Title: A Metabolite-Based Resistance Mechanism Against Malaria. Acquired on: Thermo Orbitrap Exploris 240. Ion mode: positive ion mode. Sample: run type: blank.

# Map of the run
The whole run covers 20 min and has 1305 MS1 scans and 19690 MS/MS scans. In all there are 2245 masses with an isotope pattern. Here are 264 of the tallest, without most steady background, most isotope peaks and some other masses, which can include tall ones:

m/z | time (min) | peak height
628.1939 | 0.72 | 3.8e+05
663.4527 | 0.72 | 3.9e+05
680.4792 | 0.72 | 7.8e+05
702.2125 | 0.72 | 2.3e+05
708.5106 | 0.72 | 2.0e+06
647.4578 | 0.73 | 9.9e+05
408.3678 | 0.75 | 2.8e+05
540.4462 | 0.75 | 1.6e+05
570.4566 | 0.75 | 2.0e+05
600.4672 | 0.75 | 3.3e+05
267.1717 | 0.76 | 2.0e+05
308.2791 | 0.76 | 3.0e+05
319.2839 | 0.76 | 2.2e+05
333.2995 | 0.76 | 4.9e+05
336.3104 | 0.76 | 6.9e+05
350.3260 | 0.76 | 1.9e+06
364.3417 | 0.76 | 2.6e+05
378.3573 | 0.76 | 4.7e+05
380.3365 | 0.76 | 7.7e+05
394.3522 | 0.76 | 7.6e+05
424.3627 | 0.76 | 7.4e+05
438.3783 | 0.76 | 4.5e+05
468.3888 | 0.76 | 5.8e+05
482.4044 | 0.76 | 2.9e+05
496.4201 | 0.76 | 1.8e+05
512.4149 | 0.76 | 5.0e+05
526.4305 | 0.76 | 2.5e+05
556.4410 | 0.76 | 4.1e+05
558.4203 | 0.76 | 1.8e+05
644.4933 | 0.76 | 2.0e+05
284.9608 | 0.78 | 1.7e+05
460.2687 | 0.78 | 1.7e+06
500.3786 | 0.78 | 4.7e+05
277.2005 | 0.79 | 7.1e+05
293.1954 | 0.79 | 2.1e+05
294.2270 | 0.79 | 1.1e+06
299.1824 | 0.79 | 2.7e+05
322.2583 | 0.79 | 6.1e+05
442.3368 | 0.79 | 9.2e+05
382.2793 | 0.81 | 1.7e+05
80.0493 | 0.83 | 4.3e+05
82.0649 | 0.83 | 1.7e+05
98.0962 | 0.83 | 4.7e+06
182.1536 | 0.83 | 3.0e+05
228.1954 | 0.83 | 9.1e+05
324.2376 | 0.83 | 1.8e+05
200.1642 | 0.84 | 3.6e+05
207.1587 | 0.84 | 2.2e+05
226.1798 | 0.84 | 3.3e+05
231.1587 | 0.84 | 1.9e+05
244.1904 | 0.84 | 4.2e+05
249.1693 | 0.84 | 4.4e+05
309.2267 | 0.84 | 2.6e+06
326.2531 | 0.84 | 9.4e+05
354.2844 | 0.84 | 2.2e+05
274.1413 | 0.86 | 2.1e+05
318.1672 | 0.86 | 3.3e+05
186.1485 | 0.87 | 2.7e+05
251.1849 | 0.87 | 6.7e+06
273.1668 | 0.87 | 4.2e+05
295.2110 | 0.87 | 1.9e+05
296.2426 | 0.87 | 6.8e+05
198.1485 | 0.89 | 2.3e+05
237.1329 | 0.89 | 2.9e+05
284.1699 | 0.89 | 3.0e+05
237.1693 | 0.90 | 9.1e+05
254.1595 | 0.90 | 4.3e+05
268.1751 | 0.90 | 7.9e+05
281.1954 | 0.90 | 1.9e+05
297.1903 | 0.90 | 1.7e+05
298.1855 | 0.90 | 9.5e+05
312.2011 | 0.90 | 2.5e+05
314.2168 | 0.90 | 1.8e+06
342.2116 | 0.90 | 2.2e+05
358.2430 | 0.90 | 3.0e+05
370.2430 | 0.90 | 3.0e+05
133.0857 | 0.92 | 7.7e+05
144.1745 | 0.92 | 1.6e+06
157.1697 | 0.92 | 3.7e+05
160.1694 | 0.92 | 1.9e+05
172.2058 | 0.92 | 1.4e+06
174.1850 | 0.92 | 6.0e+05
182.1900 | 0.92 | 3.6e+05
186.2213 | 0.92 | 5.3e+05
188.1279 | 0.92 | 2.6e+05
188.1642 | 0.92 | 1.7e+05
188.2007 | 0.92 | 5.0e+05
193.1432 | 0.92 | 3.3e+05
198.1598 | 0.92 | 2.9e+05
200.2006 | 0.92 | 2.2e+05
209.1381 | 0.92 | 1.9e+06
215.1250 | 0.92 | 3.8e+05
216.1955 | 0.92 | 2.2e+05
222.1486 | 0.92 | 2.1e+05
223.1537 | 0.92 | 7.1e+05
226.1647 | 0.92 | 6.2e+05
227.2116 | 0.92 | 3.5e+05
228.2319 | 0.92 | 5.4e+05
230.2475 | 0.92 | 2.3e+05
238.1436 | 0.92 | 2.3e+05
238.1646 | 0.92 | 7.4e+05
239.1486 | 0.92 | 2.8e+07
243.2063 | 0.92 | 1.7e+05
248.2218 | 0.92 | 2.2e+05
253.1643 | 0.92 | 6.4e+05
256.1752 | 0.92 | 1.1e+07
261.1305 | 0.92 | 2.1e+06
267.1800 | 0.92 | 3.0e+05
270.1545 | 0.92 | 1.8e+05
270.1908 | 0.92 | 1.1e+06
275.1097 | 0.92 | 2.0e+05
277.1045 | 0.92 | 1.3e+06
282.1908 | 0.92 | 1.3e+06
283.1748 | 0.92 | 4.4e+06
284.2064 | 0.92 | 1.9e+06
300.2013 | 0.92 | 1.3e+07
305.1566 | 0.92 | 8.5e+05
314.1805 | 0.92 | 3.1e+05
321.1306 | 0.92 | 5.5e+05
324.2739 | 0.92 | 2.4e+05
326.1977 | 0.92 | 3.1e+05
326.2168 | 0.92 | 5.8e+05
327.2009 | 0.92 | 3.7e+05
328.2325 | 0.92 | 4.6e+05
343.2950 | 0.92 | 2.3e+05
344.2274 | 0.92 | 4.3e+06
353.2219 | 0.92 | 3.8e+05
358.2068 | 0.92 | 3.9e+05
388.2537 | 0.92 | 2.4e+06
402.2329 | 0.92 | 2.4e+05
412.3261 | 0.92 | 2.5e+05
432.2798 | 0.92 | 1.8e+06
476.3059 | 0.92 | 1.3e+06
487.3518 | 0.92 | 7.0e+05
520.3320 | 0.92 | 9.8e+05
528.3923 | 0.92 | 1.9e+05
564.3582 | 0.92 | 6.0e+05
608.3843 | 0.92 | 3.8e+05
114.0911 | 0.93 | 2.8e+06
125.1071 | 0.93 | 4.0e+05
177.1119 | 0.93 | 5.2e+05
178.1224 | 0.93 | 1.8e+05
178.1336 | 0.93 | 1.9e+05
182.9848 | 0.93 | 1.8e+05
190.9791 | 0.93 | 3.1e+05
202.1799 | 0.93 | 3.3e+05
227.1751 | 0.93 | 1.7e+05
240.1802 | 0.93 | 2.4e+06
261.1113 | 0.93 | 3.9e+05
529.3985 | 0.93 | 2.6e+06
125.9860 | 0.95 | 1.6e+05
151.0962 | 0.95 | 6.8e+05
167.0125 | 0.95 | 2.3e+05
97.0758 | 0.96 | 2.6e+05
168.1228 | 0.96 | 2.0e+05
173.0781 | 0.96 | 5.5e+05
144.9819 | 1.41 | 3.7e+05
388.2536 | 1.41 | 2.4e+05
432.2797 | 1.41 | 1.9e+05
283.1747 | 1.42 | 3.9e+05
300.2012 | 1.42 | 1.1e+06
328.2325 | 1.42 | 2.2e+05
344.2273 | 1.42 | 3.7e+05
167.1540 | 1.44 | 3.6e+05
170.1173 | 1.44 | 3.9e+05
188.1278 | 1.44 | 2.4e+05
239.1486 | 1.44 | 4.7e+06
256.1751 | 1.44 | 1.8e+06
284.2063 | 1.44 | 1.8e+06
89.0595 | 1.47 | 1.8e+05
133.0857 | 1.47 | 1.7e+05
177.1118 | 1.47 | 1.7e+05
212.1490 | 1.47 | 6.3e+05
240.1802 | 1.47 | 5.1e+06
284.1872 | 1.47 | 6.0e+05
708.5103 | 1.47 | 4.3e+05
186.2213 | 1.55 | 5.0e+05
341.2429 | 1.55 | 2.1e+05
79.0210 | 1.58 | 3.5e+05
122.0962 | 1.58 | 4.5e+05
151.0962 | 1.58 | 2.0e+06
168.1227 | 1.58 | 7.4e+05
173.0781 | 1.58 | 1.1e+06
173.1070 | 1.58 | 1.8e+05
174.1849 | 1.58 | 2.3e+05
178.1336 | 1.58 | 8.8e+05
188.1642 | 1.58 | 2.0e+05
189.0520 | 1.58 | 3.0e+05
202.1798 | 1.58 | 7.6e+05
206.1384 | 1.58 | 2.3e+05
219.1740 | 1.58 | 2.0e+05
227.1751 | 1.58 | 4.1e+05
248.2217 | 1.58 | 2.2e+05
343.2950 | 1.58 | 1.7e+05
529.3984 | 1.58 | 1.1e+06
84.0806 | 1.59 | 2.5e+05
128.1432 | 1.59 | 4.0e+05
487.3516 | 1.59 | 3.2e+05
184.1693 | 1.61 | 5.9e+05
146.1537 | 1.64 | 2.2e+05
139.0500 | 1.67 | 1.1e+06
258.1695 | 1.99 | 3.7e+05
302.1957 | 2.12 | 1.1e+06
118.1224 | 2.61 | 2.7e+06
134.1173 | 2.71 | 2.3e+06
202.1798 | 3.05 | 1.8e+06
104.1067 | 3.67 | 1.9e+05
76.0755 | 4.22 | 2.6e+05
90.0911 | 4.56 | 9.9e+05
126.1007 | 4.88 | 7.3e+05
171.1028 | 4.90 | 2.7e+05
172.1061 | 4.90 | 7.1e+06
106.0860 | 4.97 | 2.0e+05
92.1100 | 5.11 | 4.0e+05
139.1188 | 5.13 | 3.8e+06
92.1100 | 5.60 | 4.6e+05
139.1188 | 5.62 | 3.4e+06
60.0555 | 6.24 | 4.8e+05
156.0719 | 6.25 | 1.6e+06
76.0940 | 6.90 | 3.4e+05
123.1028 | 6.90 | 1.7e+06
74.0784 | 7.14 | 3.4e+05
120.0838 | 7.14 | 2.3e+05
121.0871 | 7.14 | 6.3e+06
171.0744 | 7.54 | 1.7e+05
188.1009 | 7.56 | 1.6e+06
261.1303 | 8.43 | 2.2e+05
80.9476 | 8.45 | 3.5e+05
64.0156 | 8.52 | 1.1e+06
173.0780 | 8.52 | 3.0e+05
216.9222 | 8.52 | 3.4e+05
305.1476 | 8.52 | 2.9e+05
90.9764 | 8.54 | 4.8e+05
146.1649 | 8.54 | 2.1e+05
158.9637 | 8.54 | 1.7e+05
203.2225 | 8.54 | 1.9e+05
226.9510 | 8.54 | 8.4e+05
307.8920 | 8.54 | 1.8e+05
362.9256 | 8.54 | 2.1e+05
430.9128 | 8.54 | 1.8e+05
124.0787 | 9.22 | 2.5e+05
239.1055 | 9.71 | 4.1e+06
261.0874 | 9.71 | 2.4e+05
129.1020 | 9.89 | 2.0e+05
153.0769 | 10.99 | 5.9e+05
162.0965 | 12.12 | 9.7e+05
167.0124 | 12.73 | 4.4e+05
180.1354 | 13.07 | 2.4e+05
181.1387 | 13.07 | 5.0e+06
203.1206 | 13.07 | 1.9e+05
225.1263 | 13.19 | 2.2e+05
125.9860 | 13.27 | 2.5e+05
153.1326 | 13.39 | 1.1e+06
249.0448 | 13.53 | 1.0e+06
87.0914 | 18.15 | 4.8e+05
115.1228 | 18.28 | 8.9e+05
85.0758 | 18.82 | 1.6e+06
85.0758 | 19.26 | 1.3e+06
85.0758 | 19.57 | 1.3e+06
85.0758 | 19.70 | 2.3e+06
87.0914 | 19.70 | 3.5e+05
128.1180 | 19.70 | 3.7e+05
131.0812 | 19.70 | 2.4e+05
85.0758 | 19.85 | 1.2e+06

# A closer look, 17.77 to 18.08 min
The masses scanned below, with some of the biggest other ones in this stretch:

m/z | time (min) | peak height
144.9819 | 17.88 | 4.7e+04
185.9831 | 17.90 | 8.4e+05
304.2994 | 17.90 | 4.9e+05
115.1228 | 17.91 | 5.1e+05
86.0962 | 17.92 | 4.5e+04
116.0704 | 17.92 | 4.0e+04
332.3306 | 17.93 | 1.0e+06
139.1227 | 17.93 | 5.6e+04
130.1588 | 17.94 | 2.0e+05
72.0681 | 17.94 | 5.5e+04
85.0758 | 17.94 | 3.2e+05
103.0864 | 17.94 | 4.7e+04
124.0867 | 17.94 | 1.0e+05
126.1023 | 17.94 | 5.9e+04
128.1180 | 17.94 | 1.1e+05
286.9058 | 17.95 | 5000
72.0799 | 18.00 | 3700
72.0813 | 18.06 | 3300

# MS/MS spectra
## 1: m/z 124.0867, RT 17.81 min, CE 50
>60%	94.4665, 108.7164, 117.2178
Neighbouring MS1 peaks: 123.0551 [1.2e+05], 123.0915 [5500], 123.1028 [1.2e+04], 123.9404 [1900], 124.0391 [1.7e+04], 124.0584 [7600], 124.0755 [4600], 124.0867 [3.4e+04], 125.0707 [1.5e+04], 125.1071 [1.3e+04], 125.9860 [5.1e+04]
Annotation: Ion formula C6H10N3+; adduct and structure open. A better scan would help confirm this.

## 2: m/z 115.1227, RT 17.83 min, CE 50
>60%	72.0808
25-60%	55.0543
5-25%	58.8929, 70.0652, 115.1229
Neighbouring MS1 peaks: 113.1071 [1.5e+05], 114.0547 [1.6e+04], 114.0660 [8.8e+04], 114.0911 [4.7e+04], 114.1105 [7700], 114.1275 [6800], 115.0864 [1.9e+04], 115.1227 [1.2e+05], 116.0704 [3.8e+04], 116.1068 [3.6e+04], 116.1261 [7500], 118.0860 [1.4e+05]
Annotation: C6H15N2+; most likely C6H14N2 as [M+H]+. No structure assigned.
Chance of each structure for C6H14N2 [M+H]+:
  2,4,5-trimethylimidazolidine, CC1NC(C)C(C)N1 0.05
  2-methyl-1,3-diazepane, CC1NCCCCN1 0.04
  N'-ethenylbutane-1,4-diamine, C=CNCCCCN 0.04
  2-(aziridin-1-yl)-2-methylpropan-1-amine, CC(C)(CN)N1CC1 0.03
  other 0.84
Peak assignments:
  m/z 55.0543 C4H7+ loss of C2H8N2
  m/z 70.0652 C4H8N+ loss of C2H7N
  m/z 72.0808 C4H10N+ loss of C2H5N
  m/z 115.1229 C6H15N2+ precursor

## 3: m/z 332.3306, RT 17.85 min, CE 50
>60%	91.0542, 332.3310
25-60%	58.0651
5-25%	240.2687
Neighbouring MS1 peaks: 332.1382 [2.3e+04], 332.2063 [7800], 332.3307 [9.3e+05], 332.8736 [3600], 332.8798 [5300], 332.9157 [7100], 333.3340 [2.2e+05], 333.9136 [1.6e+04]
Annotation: Ion formula C23H42N+; adduct and structure open.
Peak assignments:
  m/z 58.0651 C3H8N+
  m/z 91.0542 C7H7+
  m/z 240.2687 C16H34N+ loss of C7H8
  m/z 332.3310 C23H42N+ precursor

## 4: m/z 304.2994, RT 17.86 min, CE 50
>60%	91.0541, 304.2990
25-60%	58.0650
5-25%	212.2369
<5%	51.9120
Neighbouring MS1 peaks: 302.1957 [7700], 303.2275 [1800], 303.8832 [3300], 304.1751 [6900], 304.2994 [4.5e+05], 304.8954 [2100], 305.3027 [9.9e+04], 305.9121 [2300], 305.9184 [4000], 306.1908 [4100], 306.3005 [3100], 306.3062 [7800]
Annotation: Ion formula C21H38N+; adduct and structure open.
Peak assignments:
  m/z 58.0650 C3H8N+
  m/z 91.0541 C7H7+
  m/z 212.2369 C14H30N+ loss of C7H8
  m/z 304.2990 C21H38N+ precursor

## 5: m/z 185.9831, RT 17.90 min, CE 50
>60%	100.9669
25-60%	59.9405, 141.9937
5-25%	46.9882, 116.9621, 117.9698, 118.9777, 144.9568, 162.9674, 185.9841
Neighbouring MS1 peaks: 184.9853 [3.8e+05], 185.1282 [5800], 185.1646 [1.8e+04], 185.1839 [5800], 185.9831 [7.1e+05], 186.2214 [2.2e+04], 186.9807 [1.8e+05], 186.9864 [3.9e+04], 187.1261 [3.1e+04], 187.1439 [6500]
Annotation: Reads as inorganic or metal-containing ion.

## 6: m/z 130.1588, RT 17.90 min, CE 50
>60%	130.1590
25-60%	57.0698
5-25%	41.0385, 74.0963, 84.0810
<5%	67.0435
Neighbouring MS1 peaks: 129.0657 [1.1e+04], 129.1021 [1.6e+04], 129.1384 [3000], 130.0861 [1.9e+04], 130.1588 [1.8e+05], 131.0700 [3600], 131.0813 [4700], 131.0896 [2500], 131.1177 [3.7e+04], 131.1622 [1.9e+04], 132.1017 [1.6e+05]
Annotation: Ion formula C8H20N+; adduct and structure open. Likely class: Organonitrogen compounds.
Peak assignments:
  m/z 41.0385 C3H5+
  m/z 57.0698 C4H9+ loss of C4H11N
  m/z 74.0963 C4H12N+ loss of C4H8
  m/z 130.1590 C8H20N+ precursor

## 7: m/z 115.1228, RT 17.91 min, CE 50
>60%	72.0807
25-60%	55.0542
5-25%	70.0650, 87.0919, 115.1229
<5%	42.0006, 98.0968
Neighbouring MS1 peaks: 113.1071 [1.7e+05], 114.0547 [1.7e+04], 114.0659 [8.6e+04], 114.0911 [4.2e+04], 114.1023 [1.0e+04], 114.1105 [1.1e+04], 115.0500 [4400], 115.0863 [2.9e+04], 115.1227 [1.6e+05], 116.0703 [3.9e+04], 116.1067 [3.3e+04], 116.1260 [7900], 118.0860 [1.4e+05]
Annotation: C6H15N2+; most likely C6H14N2 as [M+H]+. No structure assigned.
Chance of each structure for C6H14N2 [M+H]+:
  2,4,5-trimethylimidazolidine, CC1NC(C)C(C)N1 0.05
  2-methyl-1,3-diazepane, CC1NCCCCN1 0.04
  N'-ethenylbutane-1,4-diamine, C=CNCCCCN 0.04
  2-(aziridin-1-yl)-2-methylpropan-1-amine, CC(C)(CN)N1CC1 0.03
  other 0.84
Peak assignments:
  m/z 55.0542 C4H7+ loss of C2H8N2
  m/z 70.0650 C4H8N+ loss of C2H7N
  m/z 72.0807 C4H10N+ loss of C2H5N
  m/z 87.0919 C4H11N2+ loss of C2H4
  m/z 98.0968 C6H12N+ loss of NH3
  m/z 115.1229 C6H15N2+ precursor

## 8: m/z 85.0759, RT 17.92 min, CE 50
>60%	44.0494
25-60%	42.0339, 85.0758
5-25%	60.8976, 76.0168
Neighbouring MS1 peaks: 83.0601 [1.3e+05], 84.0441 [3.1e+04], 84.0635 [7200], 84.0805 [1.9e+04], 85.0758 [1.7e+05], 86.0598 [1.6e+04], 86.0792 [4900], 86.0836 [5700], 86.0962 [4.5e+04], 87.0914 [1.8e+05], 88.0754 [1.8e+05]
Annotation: Ion formula C4H9N2+; adduct and structure open.
Peak assignments:
  m/z 42.0339 C2H4N+ loss of C2H5N
  m/z 44.0494 C2H6N+ loss of C2H3N
  m/z 85.0758 C4H9N2+ precursor

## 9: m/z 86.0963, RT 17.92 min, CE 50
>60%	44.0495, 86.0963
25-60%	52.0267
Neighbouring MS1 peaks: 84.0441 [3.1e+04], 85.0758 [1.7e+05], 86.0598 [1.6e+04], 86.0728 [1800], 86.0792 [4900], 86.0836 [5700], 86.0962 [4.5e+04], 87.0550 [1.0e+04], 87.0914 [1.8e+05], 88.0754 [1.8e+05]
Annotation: C5H12N+; most likely C5H11N as [M+H]+. No structure assigned. A better scan would help confirm this.
Chance of each structure for C5H11N [M+H]+:
  Piperidine, C1CCNCC1 0.21
  Cyclopentylamine, NC1CCCC1 0.03
  2-Methylpyrrolidine, CC1CCCN1 0.03
  other 0.73
Peak assignments:
  m/z 44.0495 C2H6N+ loss of C3H6
  m/z 86.0963 C5H12N+ precursor

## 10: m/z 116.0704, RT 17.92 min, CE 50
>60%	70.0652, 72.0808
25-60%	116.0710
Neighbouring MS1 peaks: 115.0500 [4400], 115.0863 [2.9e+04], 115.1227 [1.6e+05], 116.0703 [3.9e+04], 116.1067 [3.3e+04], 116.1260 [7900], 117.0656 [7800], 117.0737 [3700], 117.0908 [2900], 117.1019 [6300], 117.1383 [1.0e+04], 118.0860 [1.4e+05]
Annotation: Best structure, with high confidence: Proline, O=C(O)C1CCCN1 (C5H9NO2, [M+H]+).
Chance of each structure for C5H9NO2 [M+H]+:
  Proline, O=C(O)C1CCCN1 0.96
  other 0.04
Peak assignments:
  m/z 70.0652 C4H8N+ pyrrolinium (proline/pyrrolidine immonium)
  m/z 72.0808 C4H10N+ loss of CO2
  m/z 116.0710 C5H10NO2+ precursor

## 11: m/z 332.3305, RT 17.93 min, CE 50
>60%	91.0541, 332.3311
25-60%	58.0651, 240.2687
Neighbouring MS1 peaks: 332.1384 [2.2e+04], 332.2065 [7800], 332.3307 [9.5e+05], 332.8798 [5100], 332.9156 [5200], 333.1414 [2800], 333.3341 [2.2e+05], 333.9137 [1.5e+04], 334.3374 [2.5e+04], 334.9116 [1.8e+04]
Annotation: Ion formula C23H42N+; adduct and structure open.
Peak assignments:
  m/z 58.0651 C3H8N+
  m/z 91.0541 C7H7+
  m/z 240.2687 C16H34N+ loss of C7H8
  m/z 332.3311 C23H42N+ precursor

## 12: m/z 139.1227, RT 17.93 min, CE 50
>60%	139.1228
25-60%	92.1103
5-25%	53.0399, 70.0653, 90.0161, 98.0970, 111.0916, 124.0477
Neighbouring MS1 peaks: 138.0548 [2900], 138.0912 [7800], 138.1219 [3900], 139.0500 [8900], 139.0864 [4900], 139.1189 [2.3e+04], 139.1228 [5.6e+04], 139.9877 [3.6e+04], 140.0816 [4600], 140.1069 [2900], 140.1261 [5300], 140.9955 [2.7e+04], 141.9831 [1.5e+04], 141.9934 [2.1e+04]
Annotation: Ion formula C8H15N2+; adduct and structure open. A better scan would help confirm this.

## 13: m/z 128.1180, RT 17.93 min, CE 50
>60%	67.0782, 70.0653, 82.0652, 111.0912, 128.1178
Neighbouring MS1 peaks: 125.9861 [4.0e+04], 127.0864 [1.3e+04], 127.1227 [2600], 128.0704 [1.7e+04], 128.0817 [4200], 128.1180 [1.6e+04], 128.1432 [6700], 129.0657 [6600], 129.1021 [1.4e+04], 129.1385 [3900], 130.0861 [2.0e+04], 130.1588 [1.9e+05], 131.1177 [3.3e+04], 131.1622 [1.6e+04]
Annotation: C6H14N3+; most likely C6H13N3 as [M+H]+. No structure assigned. The spectrum may be mixed.
Peak assignments:
  m/z 70.0653 C4H8N+ loss of C2H6N2
  m/z 82.0652 C5H8N+ loss of CH6N2
  m/z 111.0912 C6H11N2+ loss of NH3
  m/z 128.1178 C6H14N3+ precursor

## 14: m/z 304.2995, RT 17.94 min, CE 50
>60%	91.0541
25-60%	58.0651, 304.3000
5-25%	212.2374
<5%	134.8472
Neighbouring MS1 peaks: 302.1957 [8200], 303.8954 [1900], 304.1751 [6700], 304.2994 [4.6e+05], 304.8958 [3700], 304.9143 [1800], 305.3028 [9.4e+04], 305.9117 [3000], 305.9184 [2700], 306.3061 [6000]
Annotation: Ion formula C21H38N+; adduct and structure open. Likely class: Benzene and substituted derivatives.
Peak assignments:
  m/z 58.0651 C3H8N+
  m/z 91.0541 C7H7+
  m/z 212.2374 C14H30N+ loss of C7H8
  m/z 304.3000 C21H38N+ precursor

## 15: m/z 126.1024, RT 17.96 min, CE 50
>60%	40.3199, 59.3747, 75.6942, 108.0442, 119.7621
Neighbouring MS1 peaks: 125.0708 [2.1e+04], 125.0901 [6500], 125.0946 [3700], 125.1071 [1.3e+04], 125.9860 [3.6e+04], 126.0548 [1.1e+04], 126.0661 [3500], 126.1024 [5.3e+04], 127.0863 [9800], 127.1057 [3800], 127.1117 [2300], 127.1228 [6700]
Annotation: Best ion formula, uncertain: C6H12N3+. Another ion of the same compound would help confirm this. Some main peaks are unassigned, so the spectrum may be mixed. The spectrum may be mixed.

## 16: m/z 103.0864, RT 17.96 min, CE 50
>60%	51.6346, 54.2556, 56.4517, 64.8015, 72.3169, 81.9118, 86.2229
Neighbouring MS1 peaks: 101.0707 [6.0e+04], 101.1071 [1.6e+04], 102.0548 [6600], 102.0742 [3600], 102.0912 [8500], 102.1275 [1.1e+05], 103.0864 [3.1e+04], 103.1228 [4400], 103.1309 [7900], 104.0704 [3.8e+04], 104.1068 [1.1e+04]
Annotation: Best ion formula, uncertain: C4H11N2O+. Another ion of the same compound would help confirm this. Some main peaks are unassigned, so the spectrum may be mixed.

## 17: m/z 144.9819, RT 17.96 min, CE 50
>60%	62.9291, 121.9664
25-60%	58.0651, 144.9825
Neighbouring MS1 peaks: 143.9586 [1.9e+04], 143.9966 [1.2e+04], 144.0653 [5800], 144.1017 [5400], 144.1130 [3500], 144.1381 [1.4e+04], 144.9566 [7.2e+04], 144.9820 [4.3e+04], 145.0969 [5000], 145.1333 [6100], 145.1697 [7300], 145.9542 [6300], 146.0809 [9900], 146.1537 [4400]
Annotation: Reads as inorganic or metal-containing ion. A better scan would help confirm this. The spectrum may be mixed.

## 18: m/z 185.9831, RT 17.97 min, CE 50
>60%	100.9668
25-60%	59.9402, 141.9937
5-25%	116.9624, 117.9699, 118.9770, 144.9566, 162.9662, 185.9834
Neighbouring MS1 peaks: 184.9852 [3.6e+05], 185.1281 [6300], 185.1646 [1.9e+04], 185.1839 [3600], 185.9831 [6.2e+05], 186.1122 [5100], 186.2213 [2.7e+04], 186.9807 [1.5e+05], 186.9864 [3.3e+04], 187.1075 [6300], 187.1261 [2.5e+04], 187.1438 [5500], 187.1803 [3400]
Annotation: Reads as inorganic or metal-containing ion.

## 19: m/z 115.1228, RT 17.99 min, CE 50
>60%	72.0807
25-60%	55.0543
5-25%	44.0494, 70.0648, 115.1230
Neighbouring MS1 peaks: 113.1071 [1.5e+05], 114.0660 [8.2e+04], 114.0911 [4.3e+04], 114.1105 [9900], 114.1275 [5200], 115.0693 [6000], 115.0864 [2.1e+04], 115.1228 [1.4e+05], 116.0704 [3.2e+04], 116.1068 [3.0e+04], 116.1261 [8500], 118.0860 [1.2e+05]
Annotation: C6H15N2+; most likely C6H14N2 as [M+H]+. No structure assigned.
Chance of each structure for C6H14N2 [M+H]+:
  2,4,5-trimethylimidazolidine, CC1NC(C)C(C)N1 0.05
  2-methyl-1,3-diazepane, CC1NCCCCN1 0.04
  N'-ethenylbutane-1,4-diamine, C=CNCCCCN 0.04
  2-(aziridin-1-yl)-2-methylpropan-1-amine, CC(C)(CN)N1CC1 0.03
  other 0.84
Peak assignments:
  m/z 44.0494 C2H6N+ loss of C4H9N
  m/z 55.0543 C4H7+ loss of C2H8N2
  m/z 70.0648 C4H8N+ loss of C2H7N
  m/z 72.0807 C4H10N+ loss of C2H5N
  m/z 115.1230 C6H15N2+ precursor

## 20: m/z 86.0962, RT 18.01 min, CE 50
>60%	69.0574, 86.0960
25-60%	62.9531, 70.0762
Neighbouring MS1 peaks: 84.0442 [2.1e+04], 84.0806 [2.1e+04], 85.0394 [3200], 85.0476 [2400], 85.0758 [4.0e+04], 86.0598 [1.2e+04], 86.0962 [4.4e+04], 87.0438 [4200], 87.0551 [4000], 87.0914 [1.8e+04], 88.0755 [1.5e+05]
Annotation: Best ion formula, uncertain: C5H12N+. May be an in-source fragment.

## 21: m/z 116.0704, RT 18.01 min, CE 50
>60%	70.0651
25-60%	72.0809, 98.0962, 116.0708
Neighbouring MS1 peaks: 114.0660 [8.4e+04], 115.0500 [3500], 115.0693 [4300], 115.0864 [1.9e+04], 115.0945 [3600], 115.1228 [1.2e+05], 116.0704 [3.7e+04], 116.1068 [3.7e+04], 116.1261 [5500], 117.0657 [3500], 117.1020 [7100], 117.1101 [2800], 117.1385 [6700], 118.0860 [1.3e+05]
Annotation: C5H10NO2+; most likely C5H9NO2 as [M+H]+. No structure assigned.
Chance of each structure for C5H9NO2 [M+H]+:
  Proline, O=C(O)C1CCCN1 0.35
  Allylglycine, C=CCC(N)C(=O)O 0.03
  other 0.62
Peak assignments:
  m/z 70.0651 C4H8N+ loss of CH2O2
  m/z 72.0809 C4H10N+ loss of CO2
  m/z 116.0708 C5H10NO2+ precursor

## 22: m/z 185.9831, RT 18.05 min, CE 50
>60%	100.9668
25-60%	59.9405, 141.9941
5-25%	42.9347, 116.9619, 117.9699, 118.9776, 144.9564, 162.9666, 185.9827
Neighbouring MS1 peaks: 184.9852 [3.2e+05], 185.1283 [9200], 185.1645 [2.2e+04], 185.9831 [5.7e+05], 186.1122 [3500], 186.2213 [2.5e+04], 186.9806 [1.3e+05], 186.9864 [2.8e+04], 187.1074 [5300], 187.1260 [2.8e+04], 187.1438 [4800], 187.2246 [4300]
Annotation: Reads as inorganic or metal-containing ion.

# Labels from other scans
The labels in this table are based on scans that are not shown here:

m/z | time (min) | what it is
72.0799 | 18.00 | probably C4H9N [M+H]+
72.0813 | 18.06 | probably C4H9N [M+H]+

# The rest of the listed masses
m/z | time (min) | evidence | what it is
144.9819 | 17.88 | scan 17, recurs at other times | probably an inorganic or metal-containing ion (perhaps background, or a peak's tail)
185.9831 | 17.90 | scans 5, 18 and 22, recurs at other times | probably an inorganic or metal-containing ion (perhaps background, or a peak's tail)
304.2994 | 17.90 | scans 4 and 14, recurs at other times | C21H38N+ (perhaps background, or a peak's tail)
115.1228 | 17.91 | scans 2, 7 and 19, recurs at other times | probably C6H14N2 [M+H]+ (perhaps background, or a peak's tail)
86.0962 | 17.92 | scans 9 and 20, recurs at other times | probably C5H11N [M+H]+ (perhaps background, or a peak's tail)
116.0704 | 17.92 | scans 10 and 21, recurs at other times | Proline, C5H9NO2 [M+H]+ (perhaps background, or a peak's tail)
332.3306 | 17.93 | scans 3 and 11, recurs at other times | C23H42N+ (perhaps background, or a peak's tail)
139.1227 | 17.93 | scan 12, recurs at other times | probably C8H15N2+ (perhaps background, or a peak's tail)
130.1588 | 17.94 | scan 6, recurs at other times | C8H20N+ (perhaps background, or a peak's tail)
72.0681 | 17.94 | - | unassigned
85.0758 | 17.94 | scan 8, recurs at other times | C4H9N2+ (perhaps background, or a peak's tail)
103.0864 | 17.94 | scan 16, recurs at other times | tentatively C4H11N2O+ (the spectrum may be mixed) (perhaps background, or a peak's tail)
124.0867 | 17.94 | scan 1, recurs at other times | probably C6H10N3+ (perhaps background, or a peak's tail)
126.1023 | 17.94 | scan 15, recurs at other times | tentatively C6H12N3+ (the spectrum may be mixed) (perhaps background, or a peak's tail)
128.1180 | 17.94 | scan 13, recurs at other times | probably C6H13N3 [M+H]+ (the spectrum may be mixed) (perhaps background, or a peak's tail)
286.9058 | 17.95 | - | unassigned